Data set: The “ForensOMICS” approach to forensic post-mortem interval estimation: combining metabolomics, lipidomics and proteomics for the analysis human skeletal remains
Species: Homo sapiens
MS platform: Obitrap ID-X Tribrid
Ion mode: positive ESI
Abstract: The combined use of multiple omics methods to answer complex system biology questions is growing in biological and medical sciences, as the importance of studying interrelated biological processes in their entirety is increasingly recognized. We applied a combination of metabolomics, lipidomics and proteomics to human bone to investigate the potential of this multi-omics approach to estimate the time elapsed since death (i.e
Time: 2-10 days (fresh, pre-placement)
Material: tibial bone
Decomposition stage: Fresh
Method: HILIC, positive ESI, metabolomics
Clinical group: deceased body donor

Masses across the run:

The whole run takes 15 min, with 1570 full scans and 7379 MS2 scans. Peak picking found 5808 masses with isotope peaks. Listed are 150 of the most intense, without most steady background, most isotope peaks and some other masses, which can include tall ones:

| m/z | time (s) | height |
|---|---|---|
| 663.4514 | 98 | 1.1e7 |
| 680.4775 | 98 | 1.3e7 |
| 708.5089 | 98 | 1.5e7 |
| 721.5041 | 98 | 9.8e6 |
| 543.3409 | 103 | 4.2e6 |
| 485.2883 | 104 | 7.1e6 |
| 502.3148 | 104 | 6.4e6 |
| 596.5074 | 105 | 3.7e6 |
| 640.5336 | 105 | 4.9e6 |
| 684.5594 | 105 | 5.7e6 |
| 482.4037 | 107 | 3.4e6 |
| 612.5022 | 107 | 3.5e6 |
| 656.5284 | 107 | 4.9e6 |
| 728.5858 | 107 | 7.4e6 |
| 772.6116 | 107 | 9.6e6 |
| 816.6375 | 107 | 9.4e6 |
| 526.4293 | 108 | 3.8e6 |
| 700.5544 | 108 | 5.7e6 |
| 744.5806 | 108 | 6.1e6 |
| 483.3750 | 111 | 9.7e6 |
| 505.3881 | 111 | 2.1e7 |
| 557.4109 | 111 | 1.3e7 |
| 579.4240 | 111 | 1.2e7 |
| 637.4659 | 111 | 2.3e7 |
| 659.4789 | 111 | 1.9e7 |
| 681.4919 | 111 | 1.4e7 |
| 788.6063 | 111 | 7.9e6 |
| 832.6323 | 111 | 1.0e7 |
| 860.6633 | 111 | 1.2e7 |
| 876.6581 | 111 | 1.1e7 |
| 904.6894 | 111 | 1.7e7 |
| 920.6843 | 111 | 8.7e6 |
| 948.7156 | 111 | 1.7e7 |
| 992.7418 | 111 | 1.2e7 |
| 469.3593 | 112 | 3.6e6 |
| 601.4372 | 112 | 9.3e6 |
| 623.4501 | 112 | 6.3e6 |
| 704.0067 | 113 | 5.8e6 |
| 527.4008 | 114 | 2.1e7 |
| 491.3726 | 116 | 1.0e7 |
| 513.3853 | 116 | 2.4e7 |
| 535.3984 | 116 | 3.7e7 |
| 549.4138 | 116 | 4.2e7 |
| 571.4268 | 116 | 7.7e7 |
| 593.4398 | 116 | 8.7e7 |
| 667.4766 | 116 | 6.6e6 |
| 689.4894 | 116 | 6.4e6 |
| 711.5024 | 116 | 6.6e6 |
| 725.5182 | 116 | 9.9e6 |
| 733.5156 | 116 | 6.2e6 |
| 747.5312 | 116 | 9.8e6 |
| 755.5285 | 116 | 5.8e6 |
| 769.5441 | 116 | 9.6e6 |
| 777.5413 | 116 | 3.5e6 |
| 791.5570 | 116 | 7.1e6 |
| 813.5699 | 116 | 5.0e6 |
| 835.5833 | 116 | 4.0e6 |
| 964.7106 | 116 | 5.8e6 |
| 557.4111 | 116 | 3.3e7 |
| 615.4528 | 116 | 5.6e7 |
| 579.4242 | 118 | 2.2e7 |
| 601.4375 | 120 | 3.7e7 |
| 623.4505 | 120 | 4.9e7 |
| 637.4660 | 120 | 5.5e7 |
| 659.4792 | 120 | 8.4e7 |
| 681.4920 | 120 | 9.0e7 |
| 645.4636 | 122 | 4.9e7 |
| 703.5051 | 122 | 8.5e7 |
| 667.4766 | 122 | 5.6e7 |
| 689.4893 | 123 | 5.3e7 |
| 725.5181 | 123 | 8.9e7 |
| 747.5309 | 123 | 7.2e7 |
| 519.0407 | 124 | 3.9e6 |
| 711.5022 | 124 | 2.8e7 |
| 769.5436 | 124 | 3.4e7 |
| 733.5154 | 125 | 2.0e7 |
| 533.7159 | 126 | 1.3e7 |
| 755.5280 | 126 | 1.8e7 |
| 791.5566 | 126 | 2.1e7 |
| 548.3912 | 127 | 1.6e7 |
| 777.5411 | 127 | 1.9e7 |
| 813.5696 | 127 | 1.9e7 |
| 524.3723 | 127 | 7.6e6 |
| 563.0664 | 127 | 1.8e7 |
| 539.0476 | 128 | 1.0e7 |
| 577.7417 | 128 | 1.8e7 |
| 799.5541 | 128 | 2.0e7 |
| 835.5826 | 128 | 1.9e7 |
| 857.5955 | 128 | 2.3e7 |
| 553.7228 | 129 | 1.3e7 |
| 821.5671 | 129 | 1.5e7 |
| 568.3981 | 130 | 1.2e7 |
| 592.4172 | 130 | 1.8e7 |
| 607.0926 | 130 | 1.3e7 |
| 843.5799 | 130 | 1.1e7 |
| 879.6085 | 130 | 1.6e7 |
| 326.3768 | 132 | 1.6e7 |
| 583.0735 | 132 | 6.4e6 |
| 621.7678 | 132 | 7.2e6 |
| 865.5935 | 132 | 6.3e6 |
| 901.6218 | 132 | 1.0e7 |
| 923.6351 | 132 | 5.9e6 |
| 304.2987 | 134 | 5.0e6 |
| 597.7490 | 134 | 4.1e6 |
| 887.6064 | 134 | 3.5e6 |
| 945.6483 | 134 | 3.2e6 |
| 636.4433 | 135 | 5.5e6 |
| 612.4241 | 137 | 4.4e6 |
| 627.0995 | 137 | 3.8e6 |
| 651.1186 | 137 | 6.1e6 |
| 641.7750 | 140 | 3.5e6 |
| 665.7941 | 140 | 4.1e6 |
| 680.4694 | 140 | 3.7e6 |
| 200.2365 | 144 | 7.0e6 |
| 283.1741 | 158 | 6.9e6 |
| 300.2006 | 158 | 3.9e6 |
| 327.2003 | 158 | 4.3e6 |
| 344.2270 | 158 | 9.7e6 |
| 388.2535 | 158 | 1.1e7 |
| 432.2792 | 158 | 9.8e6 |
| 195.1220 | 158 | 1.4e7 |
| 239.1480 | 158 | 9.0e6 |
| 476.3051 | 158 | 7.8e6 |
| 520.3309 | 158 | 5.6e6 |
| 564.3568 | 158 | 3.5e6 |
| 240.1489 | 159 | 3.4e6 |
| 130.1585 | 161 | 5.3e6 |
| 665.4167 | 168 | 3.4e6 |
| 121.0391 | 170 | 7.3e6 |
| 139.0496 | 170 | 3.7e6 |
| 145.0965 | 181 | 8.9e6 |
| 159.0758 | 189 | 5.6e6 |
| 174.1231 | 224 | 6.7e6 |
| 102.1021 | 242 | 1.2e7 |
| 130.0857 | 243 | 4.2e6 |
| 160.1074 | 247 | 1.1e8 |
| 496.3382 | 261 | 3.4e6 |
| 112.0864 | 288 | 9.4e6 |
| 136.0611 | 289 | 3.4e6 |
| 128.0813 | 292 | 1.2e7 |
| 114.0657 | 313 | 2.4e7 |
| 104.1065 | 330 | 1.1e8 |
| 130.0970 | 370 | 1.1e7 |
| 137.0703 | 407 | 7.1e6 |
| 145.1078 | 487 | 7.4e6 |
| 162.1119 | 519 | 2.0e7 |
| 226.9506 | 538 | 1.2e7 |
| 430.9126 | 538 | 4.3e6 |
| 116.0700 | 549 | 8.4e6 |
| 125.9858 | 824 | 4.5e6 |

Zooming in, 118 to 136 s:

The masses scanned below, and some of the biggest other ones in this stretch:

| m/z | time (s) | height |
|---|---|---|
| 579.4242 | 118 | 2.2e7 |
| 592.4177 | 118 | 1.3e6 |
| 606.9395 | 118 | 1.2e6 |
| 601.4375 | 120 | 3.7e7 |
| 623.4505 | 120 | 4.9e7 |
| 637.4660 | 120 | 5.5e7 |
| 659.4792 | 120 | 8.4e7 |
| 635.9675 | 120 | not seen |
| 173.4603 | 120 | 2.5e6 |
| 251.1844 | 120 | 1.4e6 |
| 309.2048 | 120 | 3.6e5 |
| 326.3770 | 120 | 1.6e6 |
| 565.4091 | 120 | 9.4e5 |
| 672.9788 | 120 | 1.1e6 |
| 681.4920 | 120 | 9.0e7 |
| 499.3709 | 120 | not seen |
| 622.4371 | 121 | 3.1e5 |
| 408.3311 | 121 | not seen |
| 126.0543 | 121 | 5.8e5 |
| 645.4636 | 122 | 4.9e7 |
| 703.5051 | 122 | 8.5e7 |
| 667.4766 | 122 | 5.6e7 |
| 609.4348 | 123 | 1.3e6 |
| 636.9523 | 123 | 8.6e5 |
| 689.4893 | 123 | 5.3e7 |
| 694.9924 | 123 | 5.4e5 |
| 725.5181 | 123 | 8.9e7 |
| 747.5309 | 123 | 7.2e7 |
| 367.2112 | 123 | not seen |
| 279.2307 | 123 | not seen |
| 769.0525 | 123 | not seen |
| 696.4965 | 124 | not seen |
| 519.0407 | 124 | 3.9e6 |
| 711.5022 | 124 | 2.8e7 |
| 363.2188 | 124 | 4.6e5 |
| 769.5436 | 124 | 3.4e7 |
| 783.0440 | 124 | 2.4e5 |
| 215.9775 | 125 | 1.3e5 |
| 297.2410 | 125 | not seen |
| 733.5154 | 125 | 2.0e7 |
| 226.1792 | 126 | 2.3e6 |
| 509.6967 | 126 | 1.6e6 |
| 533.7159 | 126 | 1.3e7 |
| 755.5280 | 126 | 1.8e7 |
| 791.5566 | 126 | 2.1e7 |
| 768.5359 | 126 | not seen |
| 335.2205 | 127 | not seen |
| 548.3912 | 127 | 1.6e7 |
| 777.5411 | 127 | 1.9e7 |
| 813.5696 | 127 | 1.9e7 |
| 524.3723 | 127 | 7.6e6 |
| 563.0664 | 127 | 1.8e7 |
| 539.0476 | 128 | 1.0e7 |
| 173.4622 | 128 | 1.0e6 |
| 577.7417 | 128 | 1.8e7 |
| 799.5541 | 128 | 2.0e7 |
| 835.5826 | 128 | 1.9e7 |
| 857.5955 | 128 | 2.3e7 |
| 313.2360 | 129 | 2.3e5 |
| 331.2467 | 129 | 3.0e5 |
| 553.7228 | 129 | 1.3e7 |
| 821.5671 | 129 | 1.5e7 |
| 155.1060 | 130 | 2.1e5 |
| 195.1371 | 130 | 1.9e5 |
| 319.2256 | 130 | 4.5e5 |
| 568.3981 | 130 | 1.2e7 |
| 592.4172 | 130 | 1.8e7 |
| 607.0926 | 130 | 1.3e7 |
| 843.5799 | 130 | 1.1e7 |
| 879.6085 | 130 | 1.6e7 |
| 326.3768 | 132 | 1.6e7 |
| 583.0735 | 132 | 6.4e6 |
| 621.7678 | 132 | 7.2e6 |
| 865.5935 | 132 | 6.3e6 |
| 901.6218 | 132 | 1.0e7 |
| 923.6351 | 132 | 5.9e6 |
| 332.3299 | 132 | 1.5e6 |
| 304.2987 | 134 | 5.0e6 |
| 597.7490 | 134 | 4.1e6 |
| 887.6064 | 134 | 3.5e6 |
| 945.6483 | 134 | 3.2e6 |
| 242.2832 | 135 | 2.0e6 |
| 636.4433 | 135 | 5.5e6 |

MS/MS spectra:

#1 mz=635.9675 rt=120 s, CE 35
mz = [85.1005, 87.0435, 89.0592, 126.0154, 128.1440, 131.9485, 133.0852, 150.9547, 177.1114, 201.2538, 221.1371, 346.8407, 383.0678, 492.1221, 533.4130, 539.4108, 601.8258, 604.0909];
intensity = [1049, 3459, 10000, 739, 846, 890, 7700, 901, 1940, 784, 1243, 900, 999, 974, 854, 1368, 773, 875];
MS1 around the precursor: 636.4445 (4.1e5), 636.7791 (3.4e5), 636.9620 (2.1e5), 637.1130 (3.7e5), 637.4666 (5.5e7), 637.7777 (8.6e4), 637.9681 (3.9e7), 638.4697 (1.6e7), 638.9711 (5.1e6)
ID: No confident match or formula.

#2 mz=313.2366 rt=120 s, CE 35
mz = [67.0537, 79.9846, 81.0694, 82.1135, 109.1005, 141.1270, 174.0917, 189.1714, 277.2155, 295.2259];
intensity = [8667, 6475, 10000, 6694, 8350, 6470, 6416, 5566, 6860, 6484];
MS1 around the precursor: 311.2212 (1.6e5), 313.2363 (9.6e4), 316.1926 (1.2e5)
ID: Likely formula C18H32O4 ([M+H]+, ion C18H33O4+). (p = 0.86).
Peaks: 67.0537 = C5H7+; 81.0694 = C6H9+; 109.1005 = C8H13+; 141.1270 = C9H17O+; 277.2155 = C18H29O2+ (2 H2O lost); 295.2259 = C18H31O3+ (H2O lost)

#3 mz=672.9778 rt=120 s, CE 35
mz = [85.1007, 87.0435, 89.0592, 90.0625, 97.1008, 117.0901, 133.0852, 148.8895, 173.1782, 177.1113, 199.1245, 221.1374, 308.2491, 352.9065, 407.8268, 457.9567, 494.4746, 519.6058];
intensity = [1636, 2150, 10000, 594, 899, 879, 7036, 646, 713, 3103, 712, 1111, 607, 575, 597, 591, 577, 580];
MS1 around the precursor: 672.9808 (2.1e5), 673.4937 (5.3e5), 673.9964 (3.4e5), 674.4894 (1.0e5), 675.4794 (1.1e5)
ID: Not annotated. The spectrum may be mixed.

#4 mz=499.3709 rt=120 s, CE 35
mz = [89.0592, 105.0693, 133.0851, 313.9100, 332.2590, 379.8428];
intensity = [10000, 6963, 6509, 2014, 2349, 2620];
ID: Reads as multiply charged ion. Another ion of the same compound would help confirm this. (p = 0.90)

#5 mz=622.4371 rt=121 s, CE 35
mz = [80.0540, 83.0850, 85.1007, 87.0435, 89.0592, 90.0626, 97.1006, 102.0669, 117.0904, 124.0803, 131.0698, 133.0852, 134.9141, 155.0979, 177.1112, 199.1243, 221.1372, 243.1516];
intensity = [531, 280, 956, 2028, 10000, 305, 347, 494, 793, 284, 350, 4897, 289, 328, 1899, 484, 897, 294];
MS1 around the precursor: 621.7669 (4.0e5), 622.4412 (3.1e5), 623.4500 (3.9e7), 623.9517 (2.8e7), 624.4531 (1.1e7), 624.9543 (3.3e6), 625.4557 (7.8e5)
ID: Unknown.

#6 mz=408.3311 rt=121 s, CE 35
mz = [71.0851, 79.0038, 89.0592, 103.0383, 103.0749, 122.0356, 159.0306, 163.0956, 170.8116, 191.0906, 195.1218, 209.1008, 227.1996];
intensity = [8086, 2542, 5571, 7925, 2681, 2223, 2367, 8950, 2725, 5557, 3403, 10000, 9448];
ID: Candidate ion formulas, none certain: C21H46NO6+, score 0.41.

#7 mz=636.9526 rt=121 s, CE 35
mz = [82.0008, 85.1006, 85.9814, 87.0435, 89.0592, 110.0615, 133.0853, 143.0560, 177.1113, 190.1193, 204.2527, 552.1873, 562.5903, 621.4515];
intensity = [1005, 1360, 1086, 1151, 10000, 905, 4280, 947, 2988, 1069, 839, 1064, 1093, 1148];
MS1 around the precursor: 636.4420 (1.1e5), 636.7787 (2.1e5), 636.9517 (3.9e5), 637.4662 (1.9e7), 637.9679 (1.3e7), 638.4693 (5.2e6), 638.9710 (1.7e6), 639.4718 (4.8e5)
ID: Not annotated. The spectrum may be mixed.

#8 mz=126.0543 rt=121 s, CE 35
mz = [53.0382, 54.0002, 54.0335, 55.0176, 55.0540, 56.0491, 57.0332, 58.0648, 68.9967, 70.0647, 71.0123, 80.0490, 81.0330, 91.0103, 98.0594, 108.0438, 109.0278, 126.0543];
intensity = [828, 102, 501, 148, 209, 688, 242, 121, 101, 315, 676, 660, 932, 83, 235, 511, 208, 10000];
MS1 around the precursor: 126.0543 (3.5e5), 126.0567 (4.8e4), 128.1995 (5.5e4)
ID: Likely formula C6H7NO2 ([M+H]+, ion C6H8NO2+). (p = 0.99).
Peaks: 53.0382 = C4H5+ (C2H3NO2 lost); 54.0335 = C3H4N+ (C3H4O2 lost); 55.0176 = C3H3O+ (C3H5NO lost); 55.0540 = C4H7+ (C2HNO2 lost); 56.0491 = C3H6N+ (C3H2O2 lost); 57.0332 = C3H5O+ (C3H3NO lost); 68.9967 = C3HO2+ (C3H7N lost); 70.0647 = C4H8N+ (C2O2 lost); 71.0123 = C3H3O2+ (C3H5N lost); 80.0490 = C5H6N+ (CH2O2 lost); 81.0330 = C5H5O+ (CH3NO lost); 98.0594 = C5H8NO+ (CO lost); 108.0438 = C6H6NO+ (H2O lost); 109.0278 = C6H5O2+ (NH3 lost); 126.0543 = C6H8NO2+ (precursor)
Chance of each structure for C6H7NO2 [M+H]+: 2-methyl-4H-1,4-oxazepin-5-one, CC1=CNC(=O)C=CO1, p=0.06; Cc1occc(=O)c1N (in silico), p=0.04; Cc1c(N)occc1=O (in silico), p=0.03; none of these, p=0.87

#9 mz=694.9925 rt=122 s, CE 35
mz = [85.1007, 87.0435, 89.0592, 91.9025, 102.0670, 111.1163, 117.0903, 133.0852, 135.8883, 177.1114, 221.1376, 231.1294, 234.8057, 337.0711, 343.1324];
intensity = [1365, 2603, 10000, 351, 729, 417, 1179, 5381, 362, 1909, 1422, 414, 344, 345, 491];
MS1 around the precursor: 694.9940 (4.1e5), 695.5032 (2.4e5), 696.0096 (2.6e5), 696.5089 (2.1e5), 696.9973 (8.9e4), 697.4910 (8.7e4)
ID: Unassigned.

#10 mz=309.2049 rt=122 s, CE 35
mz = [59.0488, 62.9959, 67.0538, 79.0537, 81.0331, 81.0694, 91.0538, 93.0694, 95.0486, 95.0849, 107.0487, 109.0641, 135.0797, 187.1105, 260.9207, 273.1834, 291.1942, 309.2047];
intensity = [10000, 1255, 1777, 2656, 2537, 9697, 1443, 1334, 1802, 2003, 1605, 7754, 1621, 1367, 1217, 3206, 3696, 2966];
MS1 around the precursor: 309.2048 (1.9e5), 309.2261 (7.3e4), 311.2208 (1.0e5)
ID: Composition C18H29O4+; not identified further. (p = 1.00).
Peaks: 59.0488 = C3H7O+; 67.0538 = C5H7+; 79.0537 = C6H7+; 81.0331 = C5H5O+; 81.0694 = C6H9+; 91.0538 = C7H7+; 93.0694 = C7H9+; 95.0486 = C6H7O+; 95.0849 = C7H11+; 107.0487 = C7H7O+; 109.0641 = C7H9O+; 135.0797 = C9H11O+; 273.1834 = C18H25O2+ (2 H2O lost); 291.1942 = C18H27O3+ (H2O lost); 309.2047 = C18H29O4+ (precursor)

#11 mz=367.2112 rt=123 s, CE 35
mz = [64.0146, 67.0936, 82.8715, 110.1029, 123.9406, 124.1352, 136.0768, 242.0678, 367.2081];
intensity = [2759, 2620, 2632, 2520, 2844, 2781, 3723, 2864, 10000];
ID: Ion formula probably C20H31O6+. This scan alone may not settle the call. Much of the strong signal is not assigned to this ion.

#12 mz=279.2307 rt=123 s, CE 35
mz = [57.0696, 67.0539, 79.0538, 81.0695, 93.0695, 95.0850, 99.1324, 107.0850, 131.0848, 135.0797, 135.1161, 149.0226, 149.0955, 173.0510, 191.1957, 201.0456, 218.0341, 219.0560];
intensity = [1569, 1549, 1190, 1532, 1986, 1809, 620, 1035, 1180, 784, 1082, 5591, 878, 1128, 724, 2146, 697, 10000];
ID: Composition C18H31O2+; not identified further.

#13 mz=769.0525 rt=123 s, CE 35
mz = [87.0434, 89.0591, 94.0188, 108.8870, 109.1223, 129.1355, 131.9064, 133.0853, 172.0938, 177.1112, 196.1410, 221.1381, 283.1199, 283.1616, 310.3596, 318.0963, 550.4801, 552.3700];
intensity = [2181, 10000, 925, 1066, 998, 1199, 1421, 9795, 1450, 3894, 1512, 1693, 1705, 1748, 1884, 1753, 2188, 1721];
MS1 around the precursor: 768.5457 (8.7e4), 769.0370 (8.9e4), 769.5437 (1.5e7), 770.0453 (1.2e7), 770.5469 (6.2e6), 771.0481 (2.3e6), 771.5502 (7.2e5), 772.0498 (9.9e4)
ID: Not annotated.

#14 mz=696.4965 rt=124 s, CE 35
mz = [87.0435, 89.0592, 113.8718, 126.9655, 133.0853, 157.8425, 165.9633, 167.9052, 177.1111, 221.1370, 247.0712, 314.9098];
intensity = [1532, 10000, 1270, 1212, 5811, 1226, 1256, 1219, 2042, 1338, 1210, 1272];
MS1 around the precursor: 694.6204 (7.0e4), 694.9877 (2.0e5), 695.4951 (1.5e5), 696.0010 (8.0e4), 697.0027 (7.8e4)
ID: No annotation.

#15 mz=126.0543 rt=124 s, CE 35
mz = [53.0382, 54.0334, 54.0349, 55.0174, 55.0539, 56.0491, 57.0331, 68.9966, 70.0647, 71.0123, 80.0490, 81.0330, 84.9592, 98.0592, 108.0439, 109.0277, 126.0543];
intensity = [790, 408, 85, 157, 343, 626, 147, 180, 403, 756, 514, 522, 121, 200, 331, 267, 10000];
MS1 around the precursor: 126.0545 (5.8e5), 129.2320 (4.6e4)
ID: Likely formula C6H7NO2 ([M+H]+, ion C6H8NO2+). (p = 0.99).
Peaks: 53.0382 = C4H5+ (C2H3NO2 lost); 54.0334 = C3H4N+ (C3H4O2 lost); 55.0174 = C3H3O+ (C3H5NO lost); 55.0539 = C4H7+ (C2HNO2 lost); 56.0491 = C3H6N+ (C3H2O2 lost); 57.0331 = C3H5O+ (C3H3NO lost); 68.9966 = C3HO2+ (C3H7N lost); 70.0647 = C4H8N+ (C2O2 lost); 71.0123 = C3H3O2+ (C3H5N lost); 80.0490 = C5H6N+ (CH2O2 lost); 81.0330 = C5H5O+ (CH3NO lost); 98.0592 = C5H8NO+ (CO lost); 108.0439 = C6H6NO+ (H2O lost); 109.0277 = C6H5O2+ (NH3 lost); 126.0543 = C6H8NO2+ (precursor)
Chance of each structure for C6H7NO2 [M+H]+: 2-methyl-4H-1,4-oxazepin-5-one, CC1=CNC(=O)C=CO1, p=0.06; Cc1occc(=O)c1N (in silico), p=0.04; Cc1c(N)occc1=O (in silico), p=0.03; none of these, p=0.87

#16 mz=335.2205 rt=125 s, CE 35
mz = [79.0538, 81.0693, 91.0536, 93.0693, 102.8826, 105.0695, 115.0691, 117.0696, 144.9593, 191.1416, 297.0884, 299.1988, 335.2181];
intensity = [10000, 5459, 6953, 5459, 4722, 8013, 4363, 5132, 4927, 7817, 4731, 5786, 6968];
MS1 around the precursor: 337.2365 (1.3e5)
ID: Composition C20H31O4+; not identified further. (p = 1.00). Likely class: Fatty Acyls.
Peaks: 79.0538 = C6H7+; 81.0693 = C6H9+; 91.0536 = C7H7+; 93.0693 = C7H9+; 105.0695 = C8H9+; 117.0696 = C9H9+; 191.1416 = C13H19O+; 299.1988 = C20H27O2+ (2 H2O lost); 335.2181 = C20H31O4+ (precursor)

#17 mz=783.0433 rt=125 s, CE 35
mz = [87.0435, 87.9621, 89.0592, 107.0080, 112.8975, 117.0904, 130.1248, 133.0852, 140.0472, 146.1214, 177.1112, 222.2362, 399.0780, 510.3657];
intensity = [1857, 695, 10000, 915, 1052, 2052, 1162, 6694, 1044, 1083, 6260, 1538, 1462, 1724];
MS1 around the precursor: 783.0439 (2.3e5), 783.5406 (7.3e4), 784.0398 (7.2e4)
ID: Unassigned.

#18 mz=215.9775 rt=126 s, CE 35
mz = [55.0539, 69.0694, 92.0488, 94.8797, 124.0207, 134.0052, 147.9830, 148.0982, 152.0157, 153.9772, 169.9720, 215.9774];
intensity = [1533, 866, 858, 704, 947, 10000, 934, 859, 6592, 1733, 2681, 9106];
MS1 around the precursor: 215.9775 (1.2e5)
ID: [M+H]+ of C7H5NO3S2. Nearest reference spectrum 2-Benzothiazolesulfonic acid, O=S(=O)(O)c1nc2ccccc2s1; the fit is partial, so an isomer is as likely. Belongs to Organoheterocyclic compounds / Benzothiazoles.
Peaks: 92.0488 = C6H6N+; 124.0207 = C6H6NS+ (CO3S lost); 134.0052 = C7H4NS+ (H2O3S lost); 152.0157 = C7H6NOS+ (O2S lost); 153.9772 = C6H4NS2+ (CH2O3 lost); 169.9720 = C6H4NOS2+ (CH2O2 lost); 215.9774 = C7H6NO3S2+ (precursor)

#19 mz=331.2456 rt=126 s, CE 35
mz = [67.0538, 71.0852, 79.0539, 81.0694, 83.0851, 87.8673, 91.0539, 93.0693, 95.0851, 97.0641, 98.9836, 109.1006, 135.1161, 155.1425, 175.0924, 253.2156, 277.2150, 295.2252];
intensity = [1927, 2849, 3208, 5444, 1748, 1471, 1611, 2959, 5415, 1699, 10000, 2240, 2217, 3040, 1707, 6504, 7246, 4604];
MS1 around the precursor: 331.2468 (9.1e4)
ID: Likely formula C18H34O5 ([M+H]+, ion C18H35O5+). (p = 0.93).
Peaks: 67.0538 = C5H7+; 71.0852 = C5H11+; 79.0539 = C6H7+; 81.0694 = C6H9+; 83.0851 = C6H11+; 91.0539 = C7H7+; 93.0693 = C7H9+; 95.0851 = C7H11+; 97.0641 = C6H9O+; 109.1006 = C8H13+; 135.1161 = C10H15+; 155.1425 = C10H19O+; 253.2156 = C16H29O2+ (C2H6O3 lost); 277.2150 = C18H29O2+ (3 H2O lost); 295.2252 = C18H31O3+ (2 H2O lost)

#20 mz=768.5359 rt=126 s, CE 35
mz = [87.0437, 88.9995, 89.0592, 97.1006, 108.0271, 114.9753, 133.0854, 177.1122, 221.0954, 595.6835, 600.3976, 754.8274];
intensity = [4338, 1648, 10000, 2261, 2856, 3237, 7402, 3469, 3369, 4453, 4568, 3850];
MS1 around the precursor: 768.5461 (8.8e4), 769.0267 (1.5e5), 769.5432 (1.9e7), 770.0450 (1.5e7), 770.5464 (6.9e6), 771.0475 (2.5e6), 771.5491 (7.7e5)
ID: Unknown.

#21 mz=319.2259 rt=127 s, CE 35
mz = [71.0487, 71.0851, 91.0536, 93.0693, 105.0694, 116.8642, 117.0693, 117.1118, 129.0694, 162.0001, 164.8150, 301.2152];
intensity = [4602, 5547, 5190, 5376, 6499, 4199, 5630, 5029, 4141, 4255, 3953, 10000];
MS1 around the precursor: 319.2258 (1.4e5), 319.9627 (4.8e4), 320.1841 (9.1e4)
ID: Composition C20H31O3+; not identified further. (p = 0.98).
Peaks: 71.0487 = C4H7O+; 71.0851 = C5H11+; 91.0536 = C7H7+; 93.0693 = C7H9+; 105.0694 = C8H9+; 117.0693 = C9H9+; 129.0694 = C10H9+; 301.2152 = C20H29O2+ (H2O lost)

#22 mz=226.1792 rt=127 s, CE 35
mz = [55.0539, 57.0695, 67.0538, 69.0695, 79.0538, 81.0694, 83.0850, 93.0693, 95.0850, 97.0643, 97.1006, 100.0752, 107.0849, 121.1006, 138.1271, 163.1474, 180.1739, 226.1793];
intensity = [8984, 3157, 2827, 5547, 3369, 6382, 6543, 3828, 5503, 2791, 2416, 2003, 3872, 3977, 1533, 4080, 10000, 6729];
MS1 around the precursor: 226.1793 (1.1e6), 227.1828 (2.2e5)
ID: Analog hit: FA 13:1;O2 | [M+H-H2O]+ | delta -0.9840 | +HN -O. 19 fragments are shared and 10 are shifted. Ion formula C13H24NO2+. Probably O replaced by NH (such as acid to amide); the site is not known. Treat the relationship as a lead only.
Peaks: 55.0539 = C4H7+; 57.0695 = C4H9+; 67.0538 = C5H7+; 69.0695 = C5H9+; 79.0538 = C6H7+; 81.0694 = C6H9+; 83.0850 = C6H11+; 93.0693 = C7H9+; 95.0850 = C7H11+; 97.0643 = C6H9O+; 97.1006 = C7H13+; 100.0752 = C5H10NO+; 107.0849 = C8H11+; 121.1006 = C9H13+; 138.1271 = C9H16N+ (C4H8O2 lost); 163.1474 = C12H19+ (CH5NO2 lost); 180.1739 = C12H22N+ (CH2O2 lost); 226.1793 = C13H24NO2+ (precursor)

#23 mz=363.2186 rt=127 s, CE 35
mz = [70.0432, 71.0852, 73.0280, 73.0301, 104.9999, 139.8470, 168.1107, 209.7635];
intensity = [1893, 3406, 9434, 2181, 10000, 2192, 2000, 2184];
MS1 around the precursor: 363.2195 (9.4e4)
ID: Ion formula probably C18H35O5S+. This scan alone may not settle the call. (p = 0.78).
Peaks: 71.0852 = C5H11+; 73.0280 = C3H5O2+; 104.9999 = C3H5O2S+
Chance of each structure for C18H34O5S [M+H]+: CCCCCCCCCCCCOC(=O)CCS(=O)CCC(=O)O (in silico), p=0.12; none of these, p=0.88

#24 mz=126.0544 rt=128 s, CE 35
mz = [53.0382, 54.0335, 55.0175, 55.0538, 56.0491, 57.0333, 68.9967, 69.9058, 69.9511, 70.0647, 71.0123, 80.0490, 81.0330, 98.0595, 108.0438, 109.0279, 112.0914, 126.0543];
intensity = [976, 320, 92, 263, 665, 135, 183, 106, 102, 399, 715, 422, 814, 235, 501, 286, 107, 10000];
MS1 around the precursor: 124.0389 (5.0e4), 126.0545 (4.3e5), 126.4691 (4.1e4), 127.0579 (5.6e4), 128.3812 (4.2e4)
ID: Likely formula C6H7NO2 ([M+H]+, ion C6H8NO2+). (p = 0.99).
Peaks: 53.0382 = C4H5+ (C2H3NO2 lost); 54.0335 = C3H4N+ (C3H4O2 lost); 55.0175 = C3H3O+ (C3H5NO lost); 55.0538 = C4H7+ (C2HNO2 lost); 56.0491 = C3H6N+ (C3H2O2 lost); 57.0333 = C3H5O+ (C3H3NO lost); 68.9967 = C3HO2+ (C3H7N lost); 70.0647 = C4H8N+ (C2O2 lost); 71.0123 = C3H3O2+ (C3H5N lost); 80.0490 = C5H6N+ (CH2O2 lost); 81.0330 = C5H5O+ (CH3NO lost); 98.0595 = C5H8NO+ (CO lost); 108.0438 = C6H6NO+ (H2O lost); 109.0279 = C6H5O2+ (NH3 lost); 126.0543 = C6H8NO2+ (precursor)
Chance of each structure for C6H7NO2 [M+H]+: 2-methyl-4H-1,4-oxazepin-5-one, CC1=CNC(=O)C=CO1, p=0.06; Cc1occc(=O)c1N (in silico), p=0.04; Cc1c(N)occc1=O (in silico), p=0.03; none of these, p=0.87

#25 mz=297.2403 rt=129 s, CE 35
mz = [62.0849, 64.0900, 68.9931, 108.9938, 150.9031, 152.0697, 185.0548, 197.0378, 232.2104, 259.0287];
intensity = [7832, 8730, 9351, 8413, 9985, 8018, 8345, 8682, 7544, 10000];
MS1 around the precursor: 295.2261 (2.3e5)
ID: Ion formula probably C18H33O3+. This scan alone may not settle the call. Much of the strong signal is not assigned to this ion.

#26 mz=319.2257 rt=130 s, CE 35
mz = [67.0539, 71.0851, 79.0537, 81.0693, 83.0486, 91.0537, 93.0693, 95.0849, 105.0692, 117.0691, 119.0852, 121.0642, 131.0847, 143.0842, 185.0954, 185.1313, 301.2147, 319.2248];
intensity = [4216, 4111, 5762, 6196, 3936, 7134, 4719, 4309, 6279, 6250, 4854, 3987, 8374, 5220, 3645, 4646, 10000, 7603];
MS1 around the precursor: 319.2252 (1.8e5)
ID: Composition C20H31O3+; not identified further. (p = 1.00).
Peaks: 67.0539 = C5H7+; 71.0851 = C5H11+; 79.0537 = C6H7+; 81.0693 = C6H9+; 83.0486 = C5H7O+; 91.0537 = C7H7+; 93.0693 = C7H9+; 95.0849 = C7H11+; 105.0692 = C8H9+; 117.0691 = C9H9+; 119.0852 = C9H11+; 121.0642 = C8H9O+; 131.0847 = C10H11+; 143.0842 = C11H11+; 185.1313 = C14H17+; 301.2147 = C20H29O2+ (H2O lost); 319.2248 = C20H31O3+ (precursor)

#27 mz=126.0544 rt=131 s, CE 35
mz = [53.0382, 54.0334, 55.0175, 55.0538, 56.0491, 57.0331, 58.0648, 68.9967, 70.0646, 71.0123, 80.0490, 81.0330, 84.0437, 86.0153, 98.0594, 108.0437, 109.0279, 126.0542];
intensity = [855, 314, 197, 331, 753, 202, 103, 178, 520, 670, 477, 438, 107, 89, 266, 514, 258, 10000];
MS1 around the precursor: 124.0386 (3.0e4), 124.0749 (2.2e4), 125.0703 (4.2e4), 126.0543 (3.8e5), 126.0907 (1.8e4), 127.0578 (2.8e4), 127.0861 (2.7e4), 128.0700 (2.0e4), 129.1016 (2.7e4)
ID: Composition C6H8NO2+; not identified further. (p = 1.00).
Peaks: 53.0382 = C4H5+ (C2H3NO2 lost); 54.0334 = C3H4N+ (C3H4O2 lost); 55.0175 = C3H3O+ (C3H5NO lost); 55.0538 = C4H7+ (C2HNO2 lost); 56.0491 = C3H6N+ (C3H2O2 lost); 57.0331 = C3H5O+ (C3H3NO lost); 68.9967 = C3HO2+ (C3H7N lost); 70.0646 = C4H8N+ (C2O2 lost); 71.0123 = C3H3O2+ (C3H5N lost); 80.0490 = C5H6N+ (CH2O2 lost); 81.0330 = C5H5O+ (CH3NO lost); 84.0437 = C4H6NO+ (C2H2O lost); 98.0594 = C5H8NO+ (CO lost); 108.0437 = C6H6NO+ (H2O lost); 109.0279 = C6H5O2+ (NH3 lost); 126.0542 = C6H8NO2+ (precursor)

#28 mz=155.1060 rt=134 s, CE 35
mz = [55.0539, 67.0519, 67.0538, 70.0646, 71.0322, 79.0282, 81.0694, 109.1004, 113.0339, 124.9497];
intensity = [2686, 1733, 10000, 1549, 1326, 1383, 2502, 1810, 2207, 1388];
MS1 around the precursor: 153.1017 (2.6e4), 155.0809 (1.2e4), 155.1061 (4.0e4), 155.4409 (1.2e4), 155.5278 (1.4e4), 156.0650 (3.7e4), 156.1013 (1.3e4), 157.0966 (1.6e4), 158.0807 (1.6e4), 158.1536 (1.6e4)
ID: Neutral losses: CH2O2 to 109.1004.

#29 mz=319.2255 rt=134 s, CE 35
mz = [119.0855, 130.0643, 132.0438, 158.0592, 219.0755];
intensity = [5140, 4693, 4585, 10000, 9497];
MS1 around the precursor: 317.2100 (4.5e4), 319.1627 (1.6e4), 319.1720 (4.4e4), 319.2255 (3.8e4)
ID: Ion formula probably C20H31O3+. This scan alone may not settle the call. The spectrum may be mixed.

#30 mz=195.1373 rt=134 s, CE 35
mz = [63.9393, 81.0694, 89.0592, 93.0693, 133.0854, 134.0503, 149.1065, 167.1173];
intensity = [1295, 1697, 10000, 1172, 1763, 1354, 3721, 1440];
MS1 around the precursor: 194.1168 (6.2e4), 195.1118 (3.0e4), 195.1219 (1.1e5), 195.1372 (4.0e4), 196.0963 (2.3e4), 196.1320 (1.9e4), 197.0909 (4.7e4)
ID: Likely formula C12H18O2 ([M+H]+, ion C12H19O2+). (p = 0.95).
Peaks: 81.0694 = C6H9+; 93.0693 = C7H9+
Chance of each structure for C12H18O2 [M+H]+: C=C(C)C1CC=C(C)C(OC(C)=O)C1, p=0.38; (4-prop-1-en-2-ylcyclohexen-1-yl)methyl acetate, C=C(C)C1CC=C(COC(C)=O)CC1, p=0.07; Myrtenyl acetate, CC(=O)OCC1=CCC2CC1C2(C)C, p=0.03; 2,7-dimethyl-11-oxatricyclo[6.2.1.02,6]undec-9-en-6-ol, CC1C2C=CC(O2)C2(C)CCCC12O, p=0.03; none of these, p=0.49

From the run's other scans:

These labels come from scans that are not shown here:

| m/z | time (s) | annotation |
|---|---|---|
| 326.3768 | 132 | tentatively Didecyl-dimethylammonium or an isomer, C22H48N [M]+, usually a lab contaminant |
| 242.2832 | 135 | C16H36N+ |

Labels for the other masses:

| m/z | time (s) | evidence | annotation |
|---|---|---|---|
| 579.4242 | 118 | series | likely an ethoxylated polymer, one of a series 44.026 Da apart in neutral mass |
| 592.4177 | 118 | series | likely an ethoxylated polymer, one of a series 44.026 Da apart in neutral mass |
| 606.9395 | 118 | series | likely an ethoxylated polymer, one of a series 44.026 Da apart in neutral mass |
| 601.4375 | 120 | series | likely an ethoxylated polymer, one of a series 44.026 Da apart in neutral mass |
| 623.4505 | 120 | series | likely an ethoxylated polymer, one of a series 44.026 Da apart in neutral mass |
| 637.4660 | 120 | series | likely an ethoxylated polymer, one of a series 44.026 Da apart in neutral mass |
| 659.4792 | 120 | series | likely an ethoxylated polymer, one of a series 44.026 Da apart in neutral mass |
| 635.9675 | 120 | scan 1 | unknown |
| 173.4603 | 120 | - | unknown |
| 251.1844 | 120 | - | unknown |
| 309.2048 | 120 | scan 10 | C18H29O4+ |
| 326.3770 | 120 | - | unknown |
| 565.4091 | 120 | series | likely an ethoxylated polymer, one of a series 44.026 Da apart in neutral mass |
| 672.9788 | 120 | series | likely an ethoxylated polymer, one of a series 44.026 Da apart in neutral mass |
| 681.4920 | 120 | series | likely an ethoxylated polymer, one of a series 44.026 Da apart in neutral mass |
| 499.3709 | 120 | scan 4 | probably a multiply charged ion (not in the survey scan, so doubtful) |
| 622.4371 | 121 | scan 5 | unknown |
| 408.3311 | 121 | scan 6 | unknown |
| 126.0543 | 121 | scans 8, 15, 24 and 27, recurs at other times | probably C6H7NO2 [M+H]+ (perhaps background, or a peak's tail) |
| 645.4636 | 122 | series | likely an ethoxylated polymer, one of a series 44.026 Da apart in neutral mass |
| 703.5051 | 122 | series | likely an ethoxylated polymer, one of a series 44.026 Da apart in neutral mass |
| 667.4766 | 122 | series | likely an ethoxylated polymer, one of a series 44.026 Da apart in neutral mass |
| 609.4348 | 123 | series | likely an ethoxylated polymer, one of a series 44.026 Da apart in neutral mass |
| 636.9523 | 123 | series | likely an ethoxylated polymer, one of a series 44.026 Da apart in neutral mass |
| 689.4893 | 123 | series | likely an ethoxylated polymer, one of a series 44.026 Da apart in neutral mass |
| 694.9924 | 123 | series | likely an ethoxylated polymer, one of a series 44.026 Da apart in neutral mass |
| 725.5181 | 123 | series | likely an ethoxylated polymer, one of a series 44.026 Da apart in neutral mass |
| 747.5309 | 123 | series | likely an ethoxylated polymer, one of a series 44.026 Da apart in neutral mass |
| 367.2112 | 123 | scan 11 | tentatively C20H31O6+ (the spectrum may be mixed) (not in the survey scan, so doubtful) |
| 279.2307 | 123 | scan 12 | probably C18H31O2+ (not in the survey scan, so doubtful) |
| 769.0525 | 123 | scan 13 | unknown |
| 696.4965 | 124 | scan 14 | unknown |
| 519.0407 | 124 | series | likely an ethoxylated polymer, one of a series 44.026 Da apart in neutral mass |
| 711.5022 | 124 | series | likely an ethoxylated polymer, one of a series 44.026 Da apart in neutral mass |
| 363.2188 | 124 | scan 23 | tentatively C18H35O5S+ |
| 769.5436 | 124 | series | likely an ethoxylated polymer, one of a series 44.026 Da apart in neutral mass |
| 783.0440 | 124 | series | likely an ethoxylated polymer, one of a series 44.026 Da apart in neutral mass |
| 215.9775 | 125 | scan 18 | tentatively 2-Benzothiazolesulfonic acid or an isomer, C7H5NO3S2 [M+H]+, usually a lab contaminant |
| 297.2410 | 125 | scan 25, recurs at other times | tentatively C18H33O3+ (the spectrum may be mixed) (not in the survey scan, so doubtful) (perhaps background, or a peak's tail) |
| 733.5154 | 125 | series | likely an ethoxylated polymer, one of a series 44.026 Da apart in neutral mass |
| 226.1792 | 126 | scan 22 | C13H24NO2+ |
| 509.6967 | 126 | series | likely an ethoxylated polymer, one of a series 44.026 Da apart in neutral mass |
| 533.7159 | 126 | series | likely an ethoxylated polymer, one of a series 44.026 Da apart in neutral mass |
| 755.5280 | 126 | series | likely an ethoxylated polymer, one of a series 44.026 Da apart in neutral mass |
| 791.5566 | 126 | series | likely an ethoxylated polymer, one of a series 44.026 Da apart in neutral mass |
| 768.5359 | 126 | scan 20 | unknown |
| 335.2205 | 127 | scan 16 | C20H31O4+ (not in the survey scan, so doubtful) |
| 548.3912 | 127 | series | likely an ethoxylated polymer, one of a series 44.026 Da apart in neutral mass |
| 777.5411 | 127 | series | likely an ethoxylated polymer, one of a series 44.026 Da apart in neutral mass |
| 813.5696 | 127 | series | likely an ethoxylated polymer, one of a series 44.026 Da apart in neutral mass |
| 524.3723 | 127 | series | likely an ethoxylated polymer, one of a series 44.026 Da apart in neutral mass |
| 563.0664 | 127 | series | likely an ethoxylated polymer, one of a series 44.026 Da apart in neutral mass |
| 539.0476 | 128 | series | likely an ethoxylated polymer, one of a series 44.026 Da apart in neutral mass |
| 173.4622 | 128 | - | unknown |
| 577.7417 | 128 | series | likely an ethoxylated polymer, one of a series 44.026 Da apart in neutral mass |
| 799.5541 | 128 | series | likely an ethoxylated polymer, one of a series 44.026 Da apart in neutral mass |
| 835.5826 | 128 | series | likely an ethoxylated polymer, one of a series 44.026 Da apart in neutral mass |
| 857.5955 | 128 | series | likely an ethoxylated polymer, one of a series 44.026 Da apart in neutral mass |
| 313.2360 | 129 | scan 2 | probably C18H32O4 [M+H]+ |
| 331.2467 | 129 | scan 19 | probably C18H34O5 [M+H]+ |
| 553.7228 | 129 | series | likely an ethoxylated polymer, one of a series 44.026 Da apart in neutral mass |
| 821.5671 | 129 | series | likely an ethoxylated polymer, one of a series 44.026 Da apart in neutral mass |
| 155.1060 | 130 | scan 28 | unknown |
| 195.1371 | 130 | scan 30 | probably C12H18O2 [M+H]+ |
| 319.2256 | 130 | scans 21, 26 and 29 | C20H31O3+ |
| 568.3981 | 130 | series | likely an ethoxylated polymer, one of a series 44.026 Da apart in neutral mass |
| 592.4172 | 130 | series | likely an ethoxylated polymer, one of a series 44.026 Da apart in neutral mass |
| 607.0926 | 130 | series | likely an ethoxylated polymer, one of a series 44.026 Da apart in neutral mass |
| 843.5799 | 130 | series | likely an ethoxylated polymer, one of a series 44.026 Da apart in neutral mass |
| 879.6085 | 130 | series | likely an ethoxylated polymer, one of a series 44.026 Da apart in neutral mass |
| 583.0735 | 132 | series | likely an ethoxylated polymer, one of a series 44.026 Da apart in neutral mass |
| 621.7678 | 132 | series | likely an ethoxylated polymer, one of a series 44.026 Da apart in neutral mass |
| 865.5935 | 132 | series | likely an ethoxylated polymer, one of a series 44.026 Da apart in neutral mass |
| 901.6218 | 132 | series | likely an ethoxylated polymer, one of a series 44.026 Da apart in neutral mass |
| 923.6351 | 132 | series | likely an ethoxylated polymer, one of a series 44.026 Da apart in neutral mass |
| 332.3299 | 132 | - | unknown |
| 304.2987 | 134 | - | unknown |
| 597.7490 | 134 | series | likely an ethoxylated polymer, one of a series 44.026 Da apart in neutral mass |
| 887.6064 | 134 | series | likely an ethoxylated polymer, one of a series 44.026 Da apart in neutral mass |
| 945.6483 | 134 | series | likely an ethoxylated polymer, one of a series 44.026 Da apart in neutral mass |
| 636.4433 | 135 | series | likely an ethoxylated polymer, one of a series 44.026 Da apart in neutral mass |